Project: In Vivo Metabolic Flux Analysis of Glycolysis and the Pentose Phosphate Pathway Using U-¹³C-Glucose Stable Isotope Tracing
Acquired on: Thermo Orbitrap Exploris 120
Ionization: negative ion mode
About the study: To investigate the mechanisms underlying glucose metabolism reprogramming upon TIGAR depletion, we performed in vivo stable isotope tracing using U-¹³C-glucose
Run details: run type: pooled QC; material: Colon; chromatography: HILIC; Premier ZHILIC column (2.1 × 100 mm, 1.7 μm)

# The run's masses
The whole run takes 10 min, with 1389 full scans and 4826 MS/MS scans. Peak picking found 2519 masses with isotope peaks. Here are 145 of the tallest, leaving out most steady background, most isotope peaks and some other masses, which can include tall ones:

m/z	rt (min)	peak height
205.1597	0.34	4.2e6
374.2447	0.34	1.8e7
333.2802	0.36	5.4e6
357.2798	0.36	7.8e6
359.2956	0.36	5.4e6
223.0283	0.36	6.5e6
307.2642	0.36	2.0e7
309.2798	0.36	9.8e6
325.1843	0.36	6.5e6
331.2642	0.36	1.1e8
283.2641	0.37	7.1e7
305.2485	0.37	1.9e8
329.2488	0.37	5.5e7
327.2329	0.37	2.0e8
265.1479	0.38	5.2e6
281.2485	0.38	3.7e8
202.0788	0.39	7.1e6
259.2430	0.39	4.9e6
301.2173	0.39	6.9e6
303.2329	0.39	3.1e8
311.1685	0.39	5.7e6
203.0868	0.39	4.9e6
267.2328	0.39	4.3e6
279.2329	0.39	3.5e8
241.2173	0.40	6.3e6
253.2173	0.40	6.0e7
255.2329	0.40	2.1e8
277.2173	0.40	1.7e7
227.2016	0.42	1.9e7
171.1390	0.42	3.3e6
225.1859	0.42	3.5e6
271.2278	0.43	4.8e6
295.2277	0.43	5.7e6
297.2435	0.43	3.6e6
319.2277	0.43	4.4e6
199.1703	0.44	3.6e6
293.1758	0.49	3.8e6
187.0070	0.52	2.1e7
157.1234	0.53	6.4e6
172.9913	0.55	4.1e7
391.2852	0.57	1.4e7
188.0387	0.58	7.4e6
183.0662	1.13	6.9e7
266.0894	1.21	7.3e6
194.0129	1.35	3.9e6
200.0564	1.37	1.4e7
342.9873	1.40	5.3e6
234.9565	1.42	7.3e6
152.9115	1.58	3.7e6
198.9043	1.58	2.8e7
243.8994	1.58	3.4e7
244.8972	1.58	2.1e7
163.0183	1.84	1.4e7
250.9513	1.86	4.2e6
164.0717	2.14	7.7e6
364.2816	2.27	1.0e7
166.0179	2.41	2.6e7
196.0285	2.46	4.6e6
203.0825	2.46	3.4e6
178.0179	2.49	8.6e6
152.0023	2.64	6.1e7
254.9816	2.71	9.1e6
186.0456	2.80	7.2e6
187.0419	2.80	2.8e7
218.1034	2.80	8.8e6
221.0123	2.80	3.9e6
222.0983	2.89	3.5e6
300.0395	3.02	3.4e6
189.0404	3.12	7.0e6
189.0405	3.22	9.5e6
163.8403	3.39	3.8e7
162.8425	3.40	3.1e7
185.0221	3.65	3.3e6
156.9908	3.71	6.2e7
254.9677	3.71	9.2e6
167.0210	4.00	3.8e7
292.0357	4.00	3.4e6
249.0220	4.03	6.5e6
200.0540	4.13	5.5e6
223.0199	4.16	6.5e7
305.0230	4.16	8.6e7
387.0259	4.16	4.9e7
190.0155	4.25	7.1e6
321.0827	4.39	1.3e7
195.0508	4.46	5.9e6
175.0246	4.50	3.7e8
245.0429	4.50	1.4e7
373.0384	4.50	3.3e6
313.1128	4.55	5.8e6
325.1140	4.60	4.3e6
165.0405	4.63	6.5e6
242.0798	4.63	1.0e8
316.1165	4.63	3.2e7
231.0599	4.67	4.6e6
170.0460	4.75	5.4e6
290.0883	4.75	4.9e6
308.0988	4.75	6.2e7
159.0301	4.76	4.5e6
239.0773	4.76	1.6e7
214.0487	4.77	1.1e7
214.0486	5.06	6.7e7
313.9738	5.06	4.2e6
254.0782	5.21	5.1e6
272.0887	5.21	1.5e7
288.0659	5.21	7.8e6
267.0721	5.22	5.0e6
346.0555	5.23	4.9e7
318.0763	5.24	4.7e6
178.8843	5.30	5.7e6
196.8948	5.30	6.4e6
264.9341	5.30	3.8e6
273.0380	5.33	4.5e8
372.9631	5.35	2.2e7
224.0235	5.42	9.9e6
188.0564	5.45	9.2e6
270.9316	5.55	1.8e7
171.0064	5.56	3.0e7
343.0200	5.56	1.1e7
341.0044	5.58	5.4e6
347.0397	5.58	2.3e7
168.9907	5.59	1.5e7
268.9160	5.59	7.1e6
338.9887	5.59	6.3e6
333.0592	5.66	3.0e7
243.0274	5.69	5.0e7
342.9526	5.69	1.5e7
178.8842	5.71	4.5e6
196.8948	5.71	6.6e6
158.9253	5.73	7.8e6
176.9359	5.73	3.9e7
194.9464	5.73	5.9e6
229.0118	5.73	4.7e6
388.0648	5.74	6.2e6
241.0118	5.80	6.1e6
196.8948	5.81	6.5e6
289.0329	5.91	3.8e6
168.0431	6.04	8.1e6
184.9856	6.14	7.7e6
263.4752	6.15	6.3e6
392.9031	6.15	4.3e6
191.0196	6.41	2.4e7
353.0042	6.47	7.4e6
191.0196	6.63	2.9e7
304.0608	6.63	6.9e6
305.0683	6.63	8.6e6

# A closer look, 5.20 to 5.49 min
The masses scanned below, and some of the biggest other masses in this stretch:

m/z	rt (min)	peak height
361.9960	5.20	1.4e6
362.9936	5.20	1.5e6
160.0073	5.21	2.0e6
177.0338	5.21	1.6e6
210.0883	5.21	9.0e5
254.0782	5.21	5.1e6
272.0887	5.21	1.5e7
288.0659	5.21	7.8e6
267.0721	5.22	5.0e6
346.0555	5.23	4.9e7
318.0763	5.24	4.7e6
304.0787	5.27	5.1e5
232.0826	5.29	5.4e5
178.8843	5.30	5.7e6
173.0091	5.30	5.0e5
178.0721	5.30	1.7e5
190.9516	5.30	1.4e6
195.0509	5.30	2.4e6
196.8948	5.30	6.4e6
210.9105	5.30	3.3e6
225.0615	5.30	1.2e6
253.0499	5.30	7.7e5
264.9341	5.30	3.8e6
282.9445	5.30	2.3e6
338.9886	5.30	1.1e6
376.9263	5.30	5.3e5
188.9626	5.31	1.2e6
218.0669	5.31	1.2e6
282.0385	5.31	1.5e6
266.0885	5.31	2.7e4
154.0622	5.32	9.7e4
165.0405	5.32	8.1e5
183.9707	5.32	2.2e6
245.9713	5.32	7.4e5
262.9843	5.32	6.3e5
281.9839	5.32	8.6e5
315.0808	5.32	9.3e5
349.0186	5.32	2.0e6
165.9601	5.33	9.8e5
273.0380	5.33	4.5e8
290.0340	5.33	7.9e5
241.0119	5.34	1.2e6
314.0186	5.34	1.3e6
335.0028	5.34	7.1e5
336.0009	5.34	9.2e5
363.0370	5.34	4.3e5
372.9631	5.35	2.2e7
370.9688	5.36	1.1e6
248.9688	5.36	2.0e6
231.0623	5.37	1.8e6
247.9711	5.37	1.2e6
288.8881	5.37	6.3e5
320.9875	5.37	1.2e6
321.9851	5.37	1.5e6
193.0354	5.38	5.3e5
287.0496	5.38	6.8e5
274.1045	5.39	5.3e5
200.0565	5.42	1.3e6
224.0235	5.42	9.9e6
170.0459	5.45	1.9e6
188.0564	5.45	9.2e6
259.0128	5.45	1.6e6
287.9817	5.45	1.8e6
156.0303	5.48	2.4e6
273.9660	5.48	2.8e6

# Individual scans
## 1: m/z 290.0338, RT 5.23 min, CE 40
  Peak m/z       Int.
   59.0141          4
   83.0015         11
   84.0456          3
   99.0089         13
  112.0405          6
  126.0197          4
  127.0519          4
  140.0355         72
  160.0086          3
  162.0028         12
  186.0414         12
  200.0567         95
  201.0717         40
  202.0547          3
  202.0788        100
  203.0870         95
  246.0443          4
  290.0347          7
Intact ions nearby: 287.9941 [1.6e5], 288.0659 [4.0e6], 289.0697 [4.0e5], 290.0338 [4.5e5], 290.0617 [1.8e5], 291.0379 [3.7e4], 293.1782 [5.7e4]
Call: Small ions: 140.0355 C6H6NO3-, 112.0405 C5H6NO2-, 99.0089 C4H3O3-. Formula: undetermined. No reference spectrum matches.

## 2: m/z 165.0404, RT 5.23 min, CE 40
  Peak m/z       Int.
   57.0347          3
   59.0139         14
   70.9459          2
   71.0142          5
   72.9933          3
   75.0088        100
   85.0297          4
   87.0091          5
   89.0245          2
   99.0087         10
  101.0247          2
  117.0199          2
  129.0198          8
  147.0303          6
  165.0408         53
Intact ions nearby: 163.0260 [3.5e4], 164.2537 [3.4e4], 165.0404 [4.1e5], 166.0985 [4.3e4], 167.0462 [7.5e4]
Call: Likely Xylonic acid, O=C(O)C(O)C(O)C(O)CO (C5H10O6, [M-H]-). Likely class: Organooxygen compounds.
Fragment ions:
- 165.0408 = C5H9O6- precursor
- 147.0303 = C5H7O5- (loss of H2O)
- 129.0198 = C5H5O4- (loss of 2 H2O)
- 99.0087 = C4H3O3-
- 87.0091 = C3H3O3- (loss of C2H6O3)
- 75.0088 = C2H3O3- (loss of C3H6O3)
- 71.0142 = C3H3O2- (loss of C2H6O4)
- 59.0139 = C2H3O2- acetate or sugar cross-ring ion
Possible structures for C5H10O6 [M-H]- (probability):
- Xylonic acid, O=C(O)C(O)C(O)C(O)CO, p=0.78
- other, p=0.22

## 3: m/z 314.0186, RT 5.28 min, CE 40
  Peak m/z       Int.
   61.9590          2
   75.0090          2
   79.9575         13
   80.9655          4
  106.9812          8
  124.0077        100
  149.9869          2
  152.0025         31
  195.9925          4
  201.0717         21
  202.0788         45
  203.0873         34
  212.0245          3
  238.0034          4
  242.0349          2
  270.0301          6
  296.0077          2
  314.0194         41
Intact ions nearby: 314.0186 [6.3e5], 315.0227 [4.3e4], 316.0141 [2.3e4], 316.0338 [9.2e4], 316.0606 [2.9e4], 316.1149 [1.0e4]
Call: Probably not a sample metabolite as such: calcium adduct ion, CaC10H12NO8-.

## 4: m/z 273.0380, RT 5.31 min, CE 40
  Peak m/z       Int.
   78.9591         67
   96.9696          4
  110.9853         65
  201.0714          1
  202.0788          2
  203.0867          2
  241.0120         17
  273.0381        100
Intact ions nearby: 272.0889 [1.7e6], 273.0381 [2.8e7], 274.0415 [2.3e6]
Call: Ion C7H14O9P-, likely [M-H]- of C7H15O9P; structure open.
Fragment ions:
- 273.0381 = C7H14O9P- precursor
- 241.0120 = C6H10O8P- (loss of CH4O)
- 110.9853 = CH4O4P-
- 96.9696 = H2O4P-
- 78.9591 = O3P-
Possible structures for C7H15O9P [M-H]- (probability):
- COP(=O)(O)OC1C(O)C(O)C(O)C(O)C1O, p=0.47
- COP(=O)(O)OC1OC(CO)C(O)C(O)C1O, p=0.13
- COP(=O)(O)OCC1OC(O)C(O)C(O)C1O, p=0.04
- other, p=0.36

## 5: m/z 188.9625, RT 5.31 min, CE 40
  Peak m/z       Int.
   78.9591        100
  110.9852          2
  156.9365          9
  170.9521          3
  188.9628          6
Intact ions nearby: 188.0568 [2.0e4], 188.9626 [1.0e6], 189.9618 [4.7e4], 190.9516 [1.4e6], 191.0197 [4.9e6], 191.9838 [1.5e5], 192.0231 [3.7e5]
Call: Tentative composition C2H6O6PS-.
Fragment ions:
- 188.9628 = C2H6O6PS- precursor
- 156.9365 = CH2O5PS- (loss of CH4O)
- 78.9591 = O3P-
Possible structures for C2H7O6PS [M-H]- (probability):
- methoxysulfonylmethylphosphonic acid, COS(=O)(=O)CP(=O)(O)O, p=0.18
- COP(=O)(O)CS(=O)(=O)O (in silico), p=0.06
- other, p=0.76

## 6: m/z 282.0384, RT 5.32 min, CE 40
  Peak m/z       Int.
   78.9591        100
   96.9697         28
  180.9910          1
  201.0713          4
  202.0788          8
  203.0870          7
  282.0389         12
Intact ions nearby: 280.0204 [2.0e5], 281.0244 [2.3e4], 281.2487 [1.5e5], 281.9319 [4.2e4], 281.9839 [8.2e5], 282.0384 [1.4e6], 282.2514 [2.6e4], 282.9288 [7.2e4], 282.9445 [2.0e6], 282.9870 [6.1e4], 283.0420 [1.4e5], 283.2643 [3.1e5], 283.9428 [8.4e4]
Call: Tentative composition C8H13NO8P-.
Fragment ions:
- 282.0389 = C8H13NO8P- precursor
- 96.9697 = H2O4P-
- 78.9591 = O3P-

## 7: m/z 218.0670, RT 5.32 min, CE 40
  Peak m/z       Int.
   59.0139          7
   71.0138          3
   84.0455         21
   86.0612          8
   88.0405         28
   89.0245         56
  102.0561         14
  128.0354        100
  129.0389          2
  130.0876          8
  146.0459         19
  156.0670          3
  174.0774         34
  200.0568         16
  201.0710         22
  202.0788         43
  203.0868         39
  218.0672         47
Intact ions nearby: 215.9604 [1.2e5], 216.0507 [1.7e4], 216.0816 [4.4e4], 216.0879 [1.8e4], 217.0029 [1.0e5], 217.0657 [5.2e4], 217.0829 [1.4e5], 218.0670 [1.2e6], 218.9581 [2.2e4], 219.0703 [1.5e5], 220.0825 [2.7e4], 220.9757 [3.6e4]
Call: Tentatively N-lactoylglutamic acid, CC(O)C(=O)NC(CCC(=O)O)C(=O)O (C8H13NO6, [M-H]-). Likely class: Carboxylic acids and derivatives.
Fragment ions:
- 218.0672 = C8H12NO6- precursor
- 200.0568 = C8H10NO5- (loss of H2O)
- 174.0774 = C7H12NO4- (loss of CO2)
- 146.0459 = C5H8NO4- (loss of C3H4O2)
- 130.0876 = C6H12NO2- (loss of C2O4)
- 128.0354 = C5H6NO3- (loss of C3H6O3)
- 102.0561 = C4H8NO2-
- 89.0245 = C3H5O3-
- 88.0405 = C3H6NO2-
- 86.0612 = C4H8NO-
- 84.0455 = C4H6NO-
- 59.0139 = C2H3O2-
Possible structures for C8H13NO6 [M-H]- (probability):
- N-lactoylglutamic acid, CC(O)C(=O)NC(CCC(=O)O)C(=O)O, p=0.52
- 2-[(2-methoxyacetyl)amino]pentanedioic acid, COCC(=O)NC(CCC(=O)O)C(=O)O, p=0.14
- other, p=0.34

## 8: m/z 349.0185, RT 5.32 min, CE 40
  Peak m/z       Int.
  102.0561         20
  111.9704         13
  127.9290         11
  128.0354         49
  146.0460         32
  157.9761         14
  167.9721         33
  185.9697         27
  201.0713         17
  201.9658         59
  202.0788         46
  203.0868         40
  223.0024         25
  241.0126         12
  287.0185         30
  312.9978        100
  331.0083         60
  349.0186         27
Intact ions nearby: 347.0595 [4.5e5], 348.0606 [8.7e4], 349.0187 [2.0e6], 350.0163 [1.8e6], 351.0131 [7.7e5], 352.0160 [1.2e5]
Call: Precursor loses H2O to 331.0083, 2 H2O to 312.9978. Small ions: 146.0460 C5H8NO4-, 128.0354 C5H6NO3-, 102.0561 C4H8NO2-. Formula: undetermined. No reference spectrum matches.

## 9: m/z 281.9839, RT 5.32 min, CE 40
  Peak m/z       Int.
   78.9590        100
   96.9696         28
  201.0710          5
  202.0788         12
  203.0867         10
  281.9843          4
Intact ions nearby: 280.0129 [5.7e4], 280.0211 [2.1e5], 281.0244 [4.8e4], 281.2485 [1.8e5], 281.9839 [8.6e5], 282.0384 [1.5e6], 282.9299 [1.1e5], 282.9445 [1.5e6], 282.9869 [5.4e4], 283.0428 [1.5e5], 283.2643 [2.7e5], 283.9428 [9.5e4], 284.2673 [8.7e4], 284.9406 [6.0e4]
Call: Formula candidates: C8H9ClNO6S- 0.14. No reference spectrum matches. The spectrum may be mixed.

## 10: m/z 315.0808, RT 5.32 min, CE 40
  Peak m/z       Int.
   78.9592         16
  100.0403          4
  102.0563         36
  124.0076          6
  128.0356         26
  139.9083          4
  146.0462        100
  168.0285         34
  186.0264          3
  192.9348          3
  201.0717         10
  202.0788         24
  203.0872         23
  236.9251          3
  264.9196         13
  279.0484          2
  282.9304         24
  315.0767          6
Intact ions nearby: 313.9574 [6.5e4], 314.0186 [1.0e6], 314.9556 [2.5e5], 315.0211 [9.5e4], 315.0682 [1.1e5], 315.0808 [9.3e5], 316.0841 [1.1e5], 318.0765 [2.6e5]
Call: Small ions: 146.0462 C5H8NO4-, 128.0356 C5H6NO3-, 102.0563 C4H8NO2-. Formula: undetermined. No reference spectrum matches.

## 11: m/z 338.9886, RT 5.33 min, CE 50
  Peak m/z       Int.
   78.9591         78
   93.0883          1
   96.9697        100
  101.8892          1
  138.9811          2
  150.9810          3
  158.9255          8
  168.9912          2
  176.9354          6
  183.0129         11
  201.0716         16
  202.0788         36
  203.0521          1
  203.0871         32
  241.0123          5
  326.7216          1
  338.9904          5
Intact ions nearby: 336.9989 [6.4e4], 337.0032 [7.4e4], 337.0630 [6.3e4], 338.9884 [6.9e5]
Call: Tentative composition C6H13O12P2-.
Fragment ions:
- 338.9904 = C6H13O12P2- precursor
- 241.0123 = C6H10O8P- (loss of H3PO4)
- 96.9697 = H2O4P-
- 78.9591 = O3P-
Possible structures for C6H14O12P2 [M-H]- (probability):
- 1,6-di-O-phosphono-fructose, O=C(COP(=O)(O)O)C(O)C(O)C(O)COP(=O)(O)O, p=0.45
- other, p=0.55

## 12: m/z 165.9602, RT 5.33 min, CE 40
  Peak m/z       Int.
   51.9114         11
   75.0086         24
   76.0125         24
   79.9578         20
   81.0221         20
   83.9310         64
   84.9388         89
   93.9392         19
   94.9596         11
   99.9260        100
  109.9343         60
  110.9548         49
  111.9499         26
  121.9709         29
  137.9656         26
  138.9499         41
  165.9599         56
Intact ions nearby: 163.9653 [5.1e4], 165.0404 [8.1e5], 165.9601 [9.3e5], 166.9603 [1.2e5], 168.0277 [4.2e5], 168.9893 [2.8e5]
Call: Reads as inorganic or metal-containing ion.

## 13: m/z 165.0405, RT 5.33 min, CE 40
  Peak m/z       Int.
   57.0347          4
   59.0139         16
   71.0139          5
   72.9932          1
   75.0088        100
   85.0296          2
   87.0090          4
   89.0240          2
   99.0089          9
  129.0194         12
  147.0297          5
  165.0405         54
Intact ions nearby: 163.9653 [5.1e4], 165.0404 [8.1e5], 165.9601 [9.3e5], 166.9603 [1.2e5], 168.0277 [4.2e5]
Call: Likely Xylonic acid, O=C(O)C(O)C(O)C(O)CO (C5H10O6, [M-H]-). Likely class: Organooxygen compounds.
Fragment ions:
- 165.0405 = C5H9O6- precursor
- 147.0297 = C5H7O5- (loss of H2O)
- 129.0194 = C5H5O4- (loss of 2 H2O)
- 99.0089 = C4H3O3-
- 75.0088 = C2H3O3- (loss of C3H6O3)
- 71.0139 = C3H3O2- (loss of C2H6O4)
- 59.0139 = C2H3O2- acetate or sugar cross-ring ion
- 57.0347 = C3H5O-
Possible structures for C5H10O6 [M-H]- (probability):
- Xylonic acid, O=C(O)C(O)C(O)C(O)CO, p=0.78
- other, p=0.22

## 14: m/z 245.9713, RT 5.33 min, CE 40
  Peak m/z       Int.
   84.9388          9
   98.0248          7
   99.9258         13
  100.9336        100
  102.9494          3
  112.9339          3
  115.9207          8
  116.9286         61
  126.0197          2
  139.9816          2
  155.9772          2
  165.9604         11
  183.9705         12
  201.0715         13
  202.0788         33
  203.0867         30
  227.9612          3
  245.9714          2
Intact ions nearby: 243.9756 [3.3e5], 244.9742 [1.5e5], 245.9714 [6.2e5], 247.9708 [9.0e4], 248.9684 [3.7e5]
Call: Reads as inorganic or metal-containing ion.

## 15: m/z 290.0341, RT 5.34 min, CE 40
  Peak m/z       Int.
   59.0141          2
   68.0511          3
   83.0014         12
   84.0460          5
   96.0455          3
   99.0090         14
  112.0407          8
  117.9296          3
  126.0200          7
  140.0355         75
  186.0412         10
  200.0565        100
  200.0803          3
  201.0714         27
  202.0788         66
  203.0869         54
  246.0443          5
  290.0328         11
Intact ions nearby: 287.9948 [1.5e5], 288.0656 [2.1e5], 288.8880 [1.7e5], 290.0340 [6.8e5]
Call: Small ions: 140.0355 C6H6NO3-, 126.0200 C5H4NO3-, 112.0407 C5H6NO2-, 99.0090 C4H3O3-, 84.0460 C4H6NO-. Formula: undetermined. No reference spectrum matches.

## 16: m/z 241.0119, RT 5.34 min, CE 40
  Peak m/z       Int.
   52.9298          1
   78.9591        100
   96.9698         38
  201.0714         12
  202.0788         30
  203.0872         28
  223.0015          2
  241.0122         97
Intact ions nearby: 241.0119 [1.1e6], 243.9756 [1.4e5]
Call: Elutes with scan 4, which has this ion among its fragments, so it may be a piece formed before the scan. From this scan alone: Ion C6H10O8P-, likely [M-H]- of C6H11O8P; structure open.
Fragment ions:
- 241.0122 = C6H10O8P- precursor
- 96.9698 = H2O4P-
- 78.9591 = O3P-
Possible structures for C6H11O8P [M-H]- (probability):
- O=P1(O)OC2OC(C(O)CO)C(O)C2O1, p=0.17
- Inositol cyclic phosphate, O=P1(O)OC2C(O)C(O)C(O)C(O)C2O1, p=0.12
- O=P1(O)OCC2OC(O)C(O)C(O)C2O1, p=0.04
- other, p=0.67

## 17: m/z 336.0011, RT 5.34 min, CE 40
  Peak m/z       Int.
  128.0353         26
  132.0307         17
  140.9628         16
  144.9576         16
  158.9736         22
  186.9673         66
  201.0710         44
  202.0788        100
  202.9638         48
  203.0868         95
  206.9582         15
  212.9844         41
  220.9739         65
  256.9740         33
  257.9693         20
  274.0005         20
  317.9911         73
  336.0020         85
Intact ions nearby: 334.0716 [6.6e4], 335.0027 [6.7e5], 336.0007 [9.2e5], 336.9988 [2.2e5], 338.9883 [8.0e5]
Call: Precursor loses H2O to 317.9911, C5H7NO3 to 206.9582. Small ions: 128.0353 C5H6NO3-. Formula: undetermined. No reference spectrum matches.

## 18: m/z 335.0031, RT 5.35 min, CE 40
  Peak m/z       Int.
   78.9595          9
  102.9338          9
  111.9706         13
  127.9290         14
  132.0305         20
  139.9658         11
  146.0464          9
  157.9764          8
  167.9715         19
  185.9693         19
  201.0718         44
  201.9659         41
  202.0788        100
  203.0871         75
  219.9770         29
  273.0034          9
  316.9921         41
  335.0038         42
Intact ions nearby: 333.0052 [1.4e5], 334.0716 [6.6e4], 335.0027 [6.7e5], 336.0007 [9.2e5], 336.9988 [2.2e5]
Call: Precursor loses H2O to 316.9921. Formula: undetermined. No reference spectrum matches.

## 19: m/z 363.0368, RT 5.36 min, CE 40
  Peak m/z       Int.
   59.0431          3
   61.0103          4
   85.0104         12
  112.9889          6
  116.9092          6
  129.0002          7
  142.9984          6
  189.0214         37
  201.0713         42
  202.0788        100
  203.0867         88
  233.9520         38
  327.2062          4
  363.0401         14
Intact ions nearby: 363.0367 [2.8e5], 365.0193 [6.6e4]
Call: Small ions: 142.9984 C5H3O5-. Formula candidates: C17H15O5S2- 0.45. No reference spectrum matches.

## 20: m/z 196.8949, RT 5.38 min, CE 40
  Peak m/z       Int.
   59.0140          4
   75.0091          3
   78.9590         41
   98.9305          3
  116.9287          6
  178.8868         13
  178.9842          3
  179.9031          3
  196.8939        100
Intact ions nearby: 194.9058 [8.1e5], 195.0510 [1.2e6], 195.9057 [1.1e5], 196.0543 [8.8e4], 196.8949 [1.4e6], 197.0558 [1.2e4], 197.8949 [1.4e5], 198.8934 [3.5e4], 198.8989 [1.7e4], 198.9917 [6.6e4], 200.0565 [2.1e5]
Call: Reads as inorganic or metal-containing ion.

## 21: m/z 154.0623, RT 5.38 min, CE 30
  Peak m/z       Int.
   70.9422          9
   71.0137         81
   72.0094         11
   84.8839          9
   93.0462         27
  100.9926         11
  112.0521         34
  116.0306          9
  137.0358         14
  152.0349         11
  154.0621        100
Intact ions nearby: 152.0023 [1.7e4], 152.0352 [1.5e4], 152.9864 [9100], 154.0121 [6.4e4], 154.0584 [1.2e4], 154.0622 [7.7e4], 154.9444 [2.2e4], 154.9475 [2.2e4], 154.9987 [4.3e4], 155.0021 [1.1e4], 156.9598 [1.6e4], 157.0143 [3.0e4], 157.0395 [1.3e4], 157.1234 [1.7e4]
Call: Composition C6H8N3O2-; not identified further.
Fragment ions:
- 154.0621 = C6H8N3O2- precursor
- 137.0358 = C6H5N2O2- (loss of NH3)
- 112.0521 = C4H6N3O- (loss of C2H2O)
- 93.0462 = C5H5N2- (loss of CH3NO2)
- 72.0094 = C2H2NO2- (loss of C4H6N2)
- 71.0137 = C3H3O2- (loss of C3H5N3)

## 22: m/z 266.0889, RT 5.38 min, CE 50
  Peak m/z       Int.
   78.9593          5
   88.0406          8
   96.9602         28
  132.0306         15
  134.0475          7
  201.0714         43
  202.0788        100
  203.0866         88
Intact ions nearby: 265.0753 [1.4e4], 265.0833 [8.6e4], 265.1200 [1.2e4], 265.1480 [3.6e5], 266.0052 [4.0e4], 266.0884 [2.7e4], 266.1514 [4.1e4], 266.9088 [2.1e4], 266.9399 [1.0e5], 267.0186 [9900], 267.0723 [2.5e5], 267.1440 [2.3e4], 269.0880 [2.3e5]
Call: Tentative composition C10H12N5O4-. Much of the strong signal is not assigned to this ion. The spectrum may be mixed.

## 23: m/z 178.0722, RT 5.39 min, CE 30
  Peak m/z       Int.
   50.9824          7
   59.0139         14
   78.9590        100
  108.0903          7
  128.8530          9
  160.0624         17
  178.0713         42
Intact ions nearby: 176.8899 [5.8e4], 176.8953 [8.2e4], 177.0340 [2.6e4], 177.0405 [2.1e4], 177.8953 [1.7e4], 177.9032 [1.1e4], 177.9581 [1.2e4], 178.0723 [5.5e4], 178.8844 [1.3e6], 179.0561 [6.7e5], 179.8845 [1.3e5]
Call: Composition C6H12NO5-; not identified further. A better scan would help confirm this. Much of the strong signal is not assigned to this ion.

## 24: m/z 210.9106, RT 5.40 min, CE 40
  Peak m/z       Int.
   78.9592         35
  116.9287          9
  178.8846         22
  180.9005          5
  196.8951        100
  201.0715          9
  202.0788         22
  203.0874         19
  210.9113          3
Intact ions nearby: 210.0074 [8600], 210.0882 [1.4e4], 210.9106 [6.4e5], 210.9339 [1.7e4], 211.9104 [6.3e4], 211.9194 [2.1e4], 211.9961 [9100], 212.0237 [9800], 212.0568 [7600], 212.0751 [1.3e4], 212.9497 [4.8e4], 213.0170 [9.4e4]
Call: Reads as inorganic or metal-containing ion.

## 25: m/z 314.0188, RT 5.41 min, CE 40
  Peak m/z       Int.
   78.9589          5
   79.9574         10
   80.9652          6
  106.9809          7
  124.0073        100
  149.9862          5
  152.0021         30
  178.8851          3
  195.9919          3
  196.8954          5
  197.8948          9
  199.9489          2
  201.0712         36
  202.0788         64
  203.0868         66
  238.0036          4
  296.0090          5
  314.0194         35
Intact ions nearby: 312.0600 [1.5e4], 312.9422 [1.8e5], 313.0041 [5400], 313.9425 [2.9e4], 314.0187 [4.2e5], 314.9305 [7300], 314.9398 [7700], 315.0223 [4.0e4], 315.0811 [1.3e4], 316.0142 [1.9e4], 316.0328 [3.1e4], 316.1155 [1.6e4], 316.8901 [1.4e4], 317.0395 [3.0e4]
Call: Probably not a sample metabolite as such: calcium adduct ion, CaC10H12NO8-.

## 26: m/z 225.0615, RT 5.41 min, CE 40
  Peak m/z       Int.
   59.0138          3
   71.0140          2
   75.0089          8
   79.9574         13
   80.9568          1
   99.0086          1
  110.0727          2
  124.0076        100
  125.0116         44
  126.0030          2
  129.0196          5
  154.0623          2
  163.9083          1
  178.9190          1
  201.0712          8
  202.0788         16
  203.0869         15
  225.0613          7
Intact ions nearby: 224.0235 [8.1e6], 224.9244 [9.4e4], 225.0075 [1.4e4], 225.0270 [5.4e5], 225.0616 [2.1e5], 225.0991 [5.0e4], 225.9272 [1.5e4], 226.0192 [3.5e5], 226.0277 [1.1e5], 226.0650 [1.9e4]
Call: Tentative composition C7H13O8-. Much of the strong signal is not assigned to this ion. The spectrum may be mixed.

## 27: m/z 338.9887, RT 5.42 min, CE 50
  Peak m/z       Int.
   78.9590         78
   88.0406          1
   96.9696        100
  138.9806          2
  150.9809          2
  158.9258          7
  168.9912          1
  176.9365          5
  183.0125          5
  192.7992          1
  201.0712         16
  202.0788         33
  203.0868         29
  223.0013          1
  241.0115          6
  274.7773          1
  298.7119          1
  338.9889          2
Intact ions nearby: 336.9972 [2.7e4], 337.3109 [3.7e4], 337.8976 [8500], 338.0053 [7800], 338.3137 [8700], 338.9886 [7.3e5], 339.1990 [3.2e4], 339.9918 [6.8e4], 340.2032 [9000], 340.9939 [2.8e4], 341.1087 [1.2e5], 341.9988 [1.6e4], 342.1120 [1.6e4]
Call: Tentative composition C6H13O12P2-.
Fragment ions:
- 338.9889 = C6H13O12P2- precursor
- 241.0115 = C6H10O8P- (loss of H3PO4)
- 96.9696 = H2O4P-
- 78.9590 = O3P-
Possible structures for C6H14O12P2 [M-H]- (probability):
- 1,6-di-O-phosphono-fructose, O=C(COP(=O)(O)O)C(O)C(O)C(O)COP(=O)(O)O, p=0.45
- other, p=0.55

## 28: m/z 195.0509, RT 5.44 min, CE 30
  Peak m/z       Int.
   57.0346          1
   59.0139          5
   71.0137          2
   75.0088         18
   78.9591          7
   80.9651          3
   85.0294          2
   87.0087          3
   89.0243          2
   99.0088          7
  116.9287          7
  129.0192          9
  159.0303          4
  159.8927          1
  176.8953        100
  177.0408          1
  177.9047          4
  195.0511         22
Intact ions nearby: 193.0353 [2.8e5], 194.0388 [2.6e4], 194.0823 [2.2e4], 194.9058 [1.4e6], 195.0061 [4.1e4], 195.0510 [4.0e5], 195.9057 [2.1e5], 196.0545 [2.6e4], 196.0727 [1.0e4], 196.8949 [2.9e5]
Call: Tentative composition C6H11O7-. The spectrum may be mixed.

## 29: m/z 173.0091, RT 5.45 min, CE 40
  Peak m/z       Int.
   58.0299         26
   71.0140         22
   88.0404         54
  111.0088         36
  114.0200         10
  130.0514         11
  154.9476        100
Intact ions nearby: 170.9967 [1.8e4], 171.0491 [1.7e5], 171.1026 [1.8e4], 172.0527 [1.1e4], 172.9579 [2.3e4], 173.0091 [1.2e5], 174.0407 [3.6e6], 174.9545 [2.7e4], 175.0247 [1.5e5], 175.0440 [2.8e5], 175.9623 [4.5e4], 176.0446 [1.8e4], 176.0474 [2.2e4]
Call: Ion C6H5O6-, likely [M-H]- of C6H6O6; structure open. Much of the strong signal is not assigned to this ion.

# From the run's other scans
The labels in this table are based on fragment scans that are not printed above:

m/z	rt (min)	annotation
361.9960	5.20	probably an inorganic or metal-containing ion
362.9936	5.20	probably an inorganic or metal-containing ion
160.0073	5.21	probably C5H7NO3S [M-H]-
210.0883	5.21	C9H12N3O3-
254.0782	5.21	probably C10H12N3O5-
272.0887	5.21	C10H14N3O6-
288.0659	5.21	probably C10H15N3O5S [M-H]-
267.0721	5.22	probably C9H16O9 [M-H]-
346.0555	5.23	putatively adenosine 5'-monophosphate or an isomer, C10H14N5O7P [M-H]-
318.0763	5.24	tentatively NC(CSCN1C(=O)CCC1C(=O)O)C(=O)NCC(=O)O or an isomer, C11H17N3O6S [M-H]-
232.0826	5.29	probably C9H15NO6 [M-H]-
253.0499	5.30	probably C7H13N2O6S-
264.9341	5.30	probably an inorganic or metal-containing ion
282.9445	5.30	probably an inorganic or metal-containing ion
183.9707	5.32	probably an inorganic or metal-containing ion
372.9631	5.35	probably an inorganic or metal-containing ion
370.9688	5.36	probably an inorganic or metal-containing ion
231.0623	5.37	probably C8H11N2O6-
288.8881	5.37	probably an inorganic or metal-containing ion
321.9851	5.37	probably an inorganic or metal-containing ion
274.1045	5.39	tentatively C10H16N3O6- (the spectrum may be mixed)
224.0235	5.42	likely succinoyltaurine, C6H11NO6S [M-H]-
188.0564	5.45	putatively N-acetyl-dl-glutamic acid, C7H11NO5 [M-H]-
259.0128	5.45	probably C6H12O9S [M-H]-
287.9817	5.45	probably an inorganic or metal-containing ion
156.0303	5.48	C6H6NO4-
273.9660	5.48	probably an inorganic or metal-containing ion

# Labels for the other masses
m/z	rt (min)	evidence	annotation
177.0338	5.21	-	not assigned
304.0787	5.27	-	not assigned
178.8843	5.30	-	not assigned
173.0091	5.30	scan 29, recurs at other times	probably C6H6O6 [M-H]- (the spectrum may be mixed) (perhaps background, or a peak's tail)
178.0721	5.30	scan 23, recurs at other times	probably C6H12NO5- (the spectrum may be mixed) (perhaps background, or a peak's tail)
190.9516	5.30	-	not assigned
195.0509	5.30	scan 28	tentatively C6H11O7- (the spectrum may be mixed)
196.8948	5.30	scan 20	probably an inorganic or metal-containing ion
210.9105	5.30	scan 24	probably an inorganic or metal-containing ion
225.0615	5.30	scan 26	tentatively C7H13O8- (the spectrum may be mixed)
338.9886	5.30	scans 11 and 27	tentatively C6H13O12P2-
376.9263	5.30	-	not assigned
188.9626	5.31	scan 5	tentatively C2H6O6PS-
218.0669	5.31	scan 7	tentatively N-lactoylglutamic acid, C8H13NO6 [M-H]-
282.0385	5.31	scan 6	tentatively C8H13NO8P-
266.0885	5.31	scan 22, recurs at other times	tentatively C10H12N5O4- (the spectrum may be mixed) (perhaps background, or a peak's tail)
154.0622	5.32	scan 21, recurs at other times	C6H8N3O2- (perhaps background, or a peak's tail)
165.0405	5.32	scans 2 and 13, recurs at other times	likely Xylonic acid, C5H10O6 [M-H]- (perhaps background, or a peak's tail)
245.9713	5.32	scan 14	probably an inorganic or metal-containing ion
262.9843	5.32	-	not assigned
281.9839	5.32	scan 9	not assigned
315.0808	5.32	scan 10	not assigned
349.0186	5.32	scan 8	not assigned
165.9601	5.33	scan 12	probably an inorganic or metal-containing ion
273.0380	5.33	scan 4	probably C7H15O9P [M-H]-
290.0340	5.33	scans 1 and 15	not assigned
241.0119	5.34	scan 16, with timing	C6H10O8P-, probably an in-source fragment of the molecule that gives 273.0380 (C7H15O9P)
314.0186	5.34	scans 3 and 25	probably a calcium adduct ion
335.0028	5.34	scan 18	not assigned
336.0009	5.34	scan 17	not assigned
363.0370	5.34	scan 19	not assigned
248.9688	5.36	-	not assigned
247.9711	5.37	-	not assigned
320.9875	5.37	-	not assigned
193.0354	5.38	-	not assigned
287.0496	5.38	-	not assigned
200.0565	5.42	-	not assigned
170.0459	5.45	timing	probably [M-H-H2O]- of the molecule that gives 188.0564 (putatively N-acetyl-dl-glutamic acid)

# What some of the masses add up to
- At 5.33 min, 2 masses probably come from one molecule, C7H15O9P: 273.0380 [M-H]- and 241.0119 fragment.
- At 5.45 min, 2 masses probably come from one molecule, putatively N-acetyl-dl-glutamic acid (C7H11NO5): 188.0564 [M-H]- and 170.0459 [M-H-H2O]-.